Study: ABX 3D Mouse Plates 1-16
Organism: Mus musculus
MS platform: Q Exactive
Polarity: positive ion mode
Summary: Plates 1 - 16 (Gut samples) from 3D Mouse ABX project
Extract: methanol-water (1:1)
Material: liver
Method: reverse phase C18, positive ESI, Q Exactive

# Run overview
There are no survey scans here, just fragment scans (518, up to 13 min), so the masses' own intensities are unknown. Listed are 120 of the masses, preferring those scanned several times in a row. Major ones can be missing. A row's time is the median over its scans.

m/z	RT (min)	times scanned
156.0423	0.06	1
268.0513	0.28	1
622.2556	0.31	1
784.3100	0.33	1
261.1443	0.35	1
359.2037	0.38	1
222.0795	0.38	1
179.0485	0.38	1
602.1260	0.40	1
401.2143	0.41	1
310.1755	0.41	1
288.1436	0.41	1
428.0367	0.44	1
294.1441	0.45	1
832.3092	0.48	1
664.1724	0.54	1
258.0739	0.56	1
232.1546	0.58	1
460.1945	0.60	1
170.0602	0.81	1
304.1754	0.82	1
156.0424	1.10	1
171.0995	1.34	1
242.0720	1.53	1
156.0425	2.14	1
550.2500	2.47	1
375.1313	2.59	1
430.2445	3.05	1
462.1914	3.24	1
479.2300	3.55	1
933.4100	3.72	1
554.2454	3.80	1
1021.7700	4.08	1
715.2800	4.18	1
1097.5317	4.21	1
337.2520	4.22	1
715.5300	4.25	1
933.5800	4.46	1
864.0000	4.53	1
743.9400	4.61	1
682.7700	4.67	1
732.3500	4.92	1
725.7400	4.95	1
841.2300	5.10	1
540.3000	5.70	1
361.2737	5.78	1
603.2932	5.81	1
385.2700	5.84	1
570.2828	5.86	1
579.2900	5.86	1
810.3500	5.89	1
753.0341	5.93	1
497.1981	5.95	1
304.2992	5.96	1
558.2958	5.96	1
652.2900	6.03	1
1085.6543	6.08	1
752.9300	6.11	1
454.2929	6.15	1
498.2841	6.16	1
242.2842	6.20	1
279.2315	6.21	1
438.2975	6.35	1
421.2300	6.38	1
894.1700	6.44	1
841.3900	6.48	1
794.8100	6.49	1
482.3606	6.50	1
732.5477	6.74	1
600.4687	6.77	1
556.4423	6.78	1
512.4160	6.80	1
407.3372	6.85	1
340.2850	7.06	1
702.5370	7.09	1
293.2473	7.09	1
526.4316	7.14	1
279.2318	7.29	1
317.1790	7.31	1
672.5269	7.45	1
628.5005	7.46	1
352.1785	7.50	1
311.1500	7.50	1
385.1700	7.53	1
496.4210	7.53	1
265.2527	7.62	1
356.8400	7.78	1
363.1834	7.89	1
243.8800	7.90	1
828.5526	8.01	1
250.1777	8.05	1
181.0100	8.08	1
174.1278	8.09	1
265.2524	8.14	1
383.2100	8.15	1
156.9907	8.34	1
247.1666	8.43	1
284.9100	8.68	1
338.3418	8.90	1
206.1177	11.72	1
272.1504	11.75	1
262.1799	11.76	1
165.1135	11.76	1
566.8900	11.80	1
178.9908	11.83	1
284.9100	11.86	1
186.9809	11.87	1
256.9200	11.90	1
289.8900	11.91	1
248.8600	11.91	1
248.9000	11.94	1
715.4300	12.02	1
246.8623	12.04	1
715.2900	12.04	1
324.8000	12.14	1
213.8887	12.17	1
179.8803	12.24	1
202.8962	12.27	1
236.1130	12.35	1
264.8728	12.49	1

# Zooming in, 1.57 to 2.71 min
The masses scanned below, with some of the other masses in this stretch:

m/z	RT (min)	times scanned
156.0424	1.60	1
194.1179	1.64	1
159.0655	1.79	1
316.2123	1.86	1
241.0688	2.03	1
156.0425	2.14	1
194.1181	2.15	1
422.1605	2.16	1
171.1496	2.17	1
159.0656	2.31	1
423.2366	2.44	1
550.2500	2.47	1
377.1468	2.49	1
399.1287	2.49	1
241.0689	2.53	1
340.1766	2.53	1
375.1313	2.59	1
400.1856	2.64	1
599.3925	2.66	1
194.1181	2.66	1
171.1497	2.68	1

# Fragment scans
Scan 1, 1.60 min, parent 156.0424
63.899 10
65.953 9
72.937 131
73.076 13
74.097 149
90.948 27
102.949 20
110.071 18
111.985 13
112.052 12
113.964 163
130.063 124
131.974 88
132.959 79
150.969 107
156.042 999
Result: Not annotated.

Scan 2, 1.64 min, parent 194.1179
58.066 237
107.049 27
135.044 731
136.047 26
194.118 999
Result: Tentatively (4-carboxyphenyl)methyl-trimethylazanium, C[N+](C)(C)Cc1ccc(C(=O)O)cc1 (C11H16NO2, [M]+). Confidence 0.58.
Chance of each structure for C11H16NO2 [M]+: (4-carboxyphenyl)methyl-trimethylazanium, C[N+](C)(C)Cc1ccc(C(=O)O)cc1: 58%; (3-carboxyphenyl)methyl-trimethylazanium, C[N+](C)(C)Cc1cccc(C(=O)O)c1: 6%; other: 36%
Assigned peaks: 194.118: precursor; 135.044: C8H7O2+ loss of C3H9N; 58.066: C3H8N+

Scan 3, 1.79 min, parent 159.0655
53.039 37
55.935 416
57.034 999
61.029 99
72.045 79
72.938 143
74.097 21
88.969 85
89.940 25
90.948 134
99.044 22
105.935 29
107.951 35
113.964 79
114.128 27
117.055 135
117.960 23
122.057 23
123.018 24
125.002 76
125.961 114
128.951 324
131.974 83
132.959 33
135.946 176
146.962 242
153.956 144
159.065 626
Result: Tentative composition C7H11O4+.

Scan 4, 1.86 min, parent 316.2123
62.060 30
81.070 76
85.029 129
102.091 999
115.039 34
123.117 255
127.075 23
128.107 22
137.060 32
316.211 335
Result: C16H30NO5+; most likely C16H29NO5 as [M+H]+. No structure assigned. Confidence 0.83.
Chance of each structure for C16H29NO5 [M+H]+: CC1(C)CC(OC(=O)CCCC(=O)O)CC(C)(C)N1CCO (in silico): 5%; COC(=O)CCC(=O)OCCN1C(C)(C)CC(O)CC1(C)C: 3%; COC(=O)CCC(=O)OC1CC(C)(C)N(CCO)C(C)(C)C1 (in silico): 3%; other: 89%
Assigned peaks: 316.211: precursor; 123.117: C9H15+; 102.091: C5H12NO+; 85.029: C4H5O2+; 81.070: C6H9+

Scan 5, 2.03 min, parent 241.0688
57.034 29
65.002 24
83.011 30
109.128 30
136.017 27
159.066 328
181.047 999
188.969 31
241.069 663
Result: Tentatively triacetin, CC(=O)OCC(COC(C)=O)OC(C)=O (C9H14O6, [M+Na]+). Confidence 0.69. Class: Glycerolipids.
Chance of each structure for C9H14O6 [M+Na]+: triacetin, CC(=O)OCC(COC(C)=O)OC(C)=O: 69%; other: 31%
Assigned peaks: 241.069: precursor; 181.047: C7H10NaO4+ loss of C2H4O2; 159.066: C7H11O4+ loss of C2H3NaO2

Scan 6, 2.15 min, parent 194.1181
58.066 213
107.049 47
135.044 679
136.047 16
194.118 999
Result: Tentatively (4-carboxyphenyl)methyl-trimethylazanium, C[N+](C)(C)Cc1ccc(C(=O)O)cc1 (C11H16NO2, [M]+). Confidence 0.58.
Chance of each structure for C11H16NO2 [M]+: (4-carboxyphenyl)methyl-trimethylazanium, C[N+](C)(C)Cc1ccc(C(=O)O)cc1: 58%; (3-carboxyphenyl)methyl-trimethylazanium, C[N+](C)(C)Cc1cccc(C(=O)O)c1: 6%; other: 36%
Assigned peaks: 194.118: precursor; 135.044: C8H7O2+ loss of C3H9N; 107.049: C7H7O+ loss of C4H9NO; 58.066: C3H8N+

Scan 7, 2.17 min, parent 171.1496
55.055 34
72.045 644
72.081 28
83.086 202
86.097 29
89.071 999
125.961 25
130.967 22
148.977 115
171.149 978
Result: C9H19N2O+; most likely C9H18N2O as [M+H]+. No structure assigned. Confidence 0.90.
Chance of each structure for C9H18N2O [M+H]+: 3-Cyclohexyl-1,1-dimethylurea, CN(C)C(=O)NC1CCCCC1: 28%; other: 72%
Assigned peaks: 171.149: precursor; 89.071: C3H9N2O+ loss of C6H10; 83.086: C6H11+ loss of C3H8N2O; 72.045: C3H6NO+ loss of C6H13N

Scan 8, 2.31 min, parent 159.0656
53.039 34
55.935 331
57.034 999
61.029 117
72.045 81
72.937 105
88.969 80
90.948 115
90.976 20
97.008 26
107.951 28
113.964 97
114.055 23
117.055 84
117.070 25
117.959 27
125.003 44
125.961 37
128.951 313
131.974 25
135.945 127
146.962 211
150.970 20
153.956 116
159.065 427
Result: Tentative composition C7H11O4+.

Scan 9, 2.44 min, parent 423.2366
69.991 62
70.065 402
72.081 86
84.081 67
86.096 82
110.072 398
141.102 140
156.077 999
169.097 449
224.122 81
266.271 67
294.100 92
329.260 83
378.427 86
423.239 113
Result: C19H31N6O5+; most likely C19H30N6O5 as [M+H]+. No structure assigned. Confidence 0.85. Class: Polypeptides.
Chance of each structure for C19H30N6O5 [M+H]+: CC(NC(=O)C1CCCN1)C(=O)NC(C(=O)NC(Cc1cnc[nH]1)C(=O)O)C(C)C (in silico): 13%; CC(N)C(=O)N1CCCC1C(=O)NC(C(=O)NC(Cc1cnc[nH]1)C(=O)O)C(C)C (in silico): 8%; other: 79%
Assigned peaks: 423.239: precursor; 169.097: C8H13N2O2+; 156.077: C6H10N3O2+; 141.102: C7H13N2O+; 110.072: C5H8N3+; 86.096: C5H12N+; 84.081: C5H10N+; 72.081: C4H10N+; 70.065: C4H8N+

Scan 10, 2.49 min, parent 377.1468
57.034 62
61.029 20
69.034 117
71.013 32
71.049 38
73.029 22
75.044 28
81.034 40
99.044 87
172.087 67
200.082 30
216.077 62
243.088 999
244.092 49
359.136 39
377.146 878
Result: Level 2: Riboflavin | C17H20N4O6 | [M+H]+ | Cc1cc2nc3c(=O)[nH]c(=O)nc-3n(CC(O)C(O)C(O)CO)c2cc1C. Compound class: Pteridines and derivatives.
Assigned peaks: 377.146: precursor; 359.136: C17H19N4O5+ loss of H2O; 243.088: C12H11N4O2+ (*n1c2nc(=O)[nH]c(=O)c-2nc2cc(C)c(C)cc21); 216.077: C11H10N3O2+; 200.082: C11H10N3O+; 172.087: C10H10N3+; 99.044: C5H7O2+; 81.034: C5H5O+; 75.044: C3H7O2+; 73.029: C3H5O2+; 71.049: C4H7O+; 71.013: C3H3O2+; 69.034: C4H5O+; 61.029: C2H5O2+; 57.034: C3H5O+

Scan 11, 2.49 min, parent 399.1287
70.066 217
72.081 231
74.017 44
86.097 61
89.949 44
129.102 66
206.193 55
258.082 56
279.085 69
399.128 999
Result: Appears at about the same time as scan 10, and the two masses fit one molecule, C17H20N4O6, as [M+H]+ there and [M+Na]+ here. Likely Riboflavin, Cc1cc2nc3c(=O)[nH]c(=O)nc-3n(CC(O)C(O)C(O)CO)c2cc1C (C17H20N4O6, [M+Na]+). Confidence 0.77.
Chance of each structure for C17H20N4O6 [M+Na]+: Riboflavin, Cc1cc2nc3c(=O)[nH]c(=O)nc-3n(CC(O)C(O)C(O)CO)c2cc1C: 77%; other: 23%
Assigned peaks: 399.128: precursor; 279.085: C13H12N4NaO2+; 129.102: C6H13N2O+; 86.097: C5H12N+; 72.081: C4H10N+; 70.066: C4H8N+

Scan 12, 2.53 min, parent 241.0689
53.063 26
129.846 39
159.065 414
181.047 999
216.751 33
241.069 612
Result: Tentatively triacetin, CC(=O)OCC(COC(C)=O)OC(C)=O (C9H14O6, [M+Na]+). Confidence 0.67.
Chance of each structure for C9H14O6 [M+Na]+: triacetin, CC(=O)OCC(COC(C)=O)OC(C)=O: 67%; other: 33%
Assigned peaks: 241.069: precursor; 181.047: C7H10NaO4+ loss of C2H4O2; 159.065: C7H11O4+ loss of C2H3NaO2

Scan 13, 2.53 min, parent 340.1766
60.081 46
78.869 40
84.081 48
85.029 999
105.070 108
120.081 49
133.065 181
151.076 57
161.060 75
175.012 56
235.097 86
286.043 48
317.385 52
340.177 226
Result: Tentative composition C17H26NO6+. Confidence 0.57.
Assigned peaks: 340.177: precursor; 235.097: C13H15O4+; 161.060: C10H9O2+; 151.076: C9H11O2+; 133.065: C9H9O+; 120.081: C8H10N+; 105.070: C8H9+; 85.029: C4H5O2+; 84.081: C5H10N+; 60.081: C3H10N+

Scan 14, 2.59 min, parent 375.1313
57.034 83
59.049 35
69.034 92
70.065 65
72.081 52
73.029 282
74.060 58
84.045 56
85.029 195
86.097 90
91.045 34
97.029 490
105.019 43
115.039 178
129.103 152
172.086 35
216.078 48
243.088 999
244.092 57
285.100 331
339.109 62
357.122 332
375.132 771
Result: C17H19N4O6+; most likely C17H18N4O6 as [M+H]+. No structure assigned. Confidence 0.98. Class: Pteridines and derivatives.
Assigned peaks: 375.132: precursor; 339.109: C17H15N4O4+ loss of 2 H2O; 285.100: C16H15NO4+•; 243.088: C12H11N4O2+; 129.103: C6H13N2O+; 115.039: C5H7O3+; 97.029: C5H5O2+; 86.097: C5H12N+; 85.029: C4H5O2+; 84.045: C4H6NO+; 74.060: C3H8NO+; 73.029: C3H5O2+; 72.081: C4H10N+; 70.065: C4H8N+; 69.034: C4H5O+; 57.034: C3H5O+

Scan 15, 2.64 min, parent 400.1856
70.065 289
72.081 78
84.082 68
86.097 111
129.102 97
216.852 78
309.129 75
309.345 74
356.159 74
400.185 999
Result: Tentative composition C19H27N3NaO5+. This scan alone may not settle the call. Confidence 0.65.
Assigned peaks: 400.185: precursor; 356.159: C17H23N3NaO4+ loss of C2H4O; 309.129: C12H20N3NaO5+•; 129.102: C6H13N2O+; 86.097: C5H12N+; 84.082: C5H10N+; 72.081: C4H10N+; 70.065: C4H8N+

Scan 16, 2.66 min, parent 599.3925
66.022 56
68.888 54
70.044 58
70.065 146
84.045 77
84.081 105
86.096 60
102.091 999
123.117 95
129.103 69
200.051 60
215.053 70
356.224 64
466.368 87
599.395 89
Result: Low-mass fragments fit 129.103 C6H13N2O+, 123.117 C9H15+, 102.091 C5H12NO+, 86.096 C5H12N+, 84.081 C5H10N+, 84.045 C4H6NO+, 70.065 C4H8N+.

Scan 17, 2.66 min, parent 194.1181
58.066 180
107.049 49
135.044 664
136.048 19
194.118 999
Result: Tentatively (4-carboxyphenyl)methyl-trimethylazanium, C[N+](C)(C)Cc1ccc(C(=O)O)cc1 (C11H16NO2, [M]+). Confidence 0.58.
Chance of each structure for C11H16NO2 [M]+: (4-carboxyphenyl)methyl-trimethylazanium, C[N+](C)(C)Cc1ccc(C(=O)O)cc1: 58%; (3-carboxyphenyl)methyl-trimethylazanium, C[N+](C)(C)Cc1cccc(C(=O)O)c1: 6%; other: 36%
Assigned peaks: 194.118: precursor; 135.044: C8H7O2+ loss of C3H9N; 107.049: C7H7O+ loss of C4H9NO; 58.066: C3H8N+

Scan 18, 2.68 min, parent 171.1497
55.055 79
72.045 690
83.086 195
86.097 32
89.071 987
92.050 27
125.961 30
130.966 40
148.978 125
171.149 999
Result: C9H19N2O+; most likely C9H18N2O as [M+H]+. No structure assigned. Confidence 0.90.
Chance of each structure for C9H18N2O [M+H]+: 3-Cyclohexyl-1,1-dimethylurea, CN(C)C(=O)NC1CCCCC1: 28%; other: 72%
Assigned peaks: 171.149: precursor; 89.071: C3H9N2O+ loss of C6H10; 83.086: C6H11+ loss of C3H8N2O; 72.045: C3H6NO+ loss of C6H13N; 55.055: C4H7+

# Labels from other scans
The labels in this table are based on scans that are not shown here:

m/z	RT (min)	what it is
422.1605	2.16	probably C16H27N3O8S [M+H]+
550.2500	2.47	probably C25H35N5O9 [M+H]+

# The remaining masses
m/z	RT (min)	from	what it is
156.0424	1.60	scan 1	unassigned
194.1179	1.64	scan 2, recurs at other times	tentatively (4-carboxyphenyl)methyl-trimethylazanium, C11H16NO2 [M]+, usually a lab contaminant (perhaps background, or a peak's tail)
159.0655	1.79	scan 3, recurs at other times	tentatively C7H11O4+ (perhaps background, or a peak's tail)
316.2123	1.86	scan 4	probably C16H29NO5 [M+H]+
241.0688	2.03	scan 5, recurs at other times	tentatively triacetin, C9H14O6 [M+Na]+ (perhaps background, or a peak's tail)
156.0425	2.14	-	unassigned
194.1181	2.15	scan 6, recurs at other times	tentatively (4-carboxyphenyl)methyl-trimethylazanium, C11H16NO2 [M]+, usually a lab contaminant (perhaps background, or a peak's tail)
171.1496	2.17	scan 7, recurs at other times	probably C9H18N2O [M+H]+ (perhaps background, or a peak's tail)
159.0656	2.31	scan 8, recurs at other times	tentatively C7H11O4+ (perhaps background, or a peak's tail)
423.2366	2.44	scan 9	probably C19H30N6O5 [M+H]+
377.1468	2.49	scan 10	putatively Riboflavin, C17H20N4O6 [M+H]+
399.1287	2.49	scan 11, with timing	probably [M+Na]+ of the molecule that gives 377.1468 (putatively Riboflavin)
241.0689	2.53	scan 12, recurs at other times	tentatively triacetin, C9H14O6 [M+Na]+ (perhaps background, or a peak's tail)
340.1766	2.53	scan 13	tentatively C17H26NO6+
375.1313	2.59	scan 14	probably C17H18N4O6 [M+H]+
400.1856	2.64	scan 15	tentatively C19H27N3NaO5+
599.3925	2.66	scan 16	unassigned
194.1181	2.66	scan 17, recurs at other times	tentatively (4-carboxyphenyl)methyl-trimethylazanium, C11H16NO2 [M]+, usually a lab contaminant (perhaps background, or a peak's tail)
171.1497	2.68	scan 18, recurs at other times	probably C9H18N2O [M+H]+ (perhaps background, or a peak's tail)

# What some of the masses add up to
- At 2.49 min, 2 masses probably come from one molecule, putatively Riboflavin (C17H20N4O6): 377.1468 [M+H]+ and 399.1287 [M+Na]+.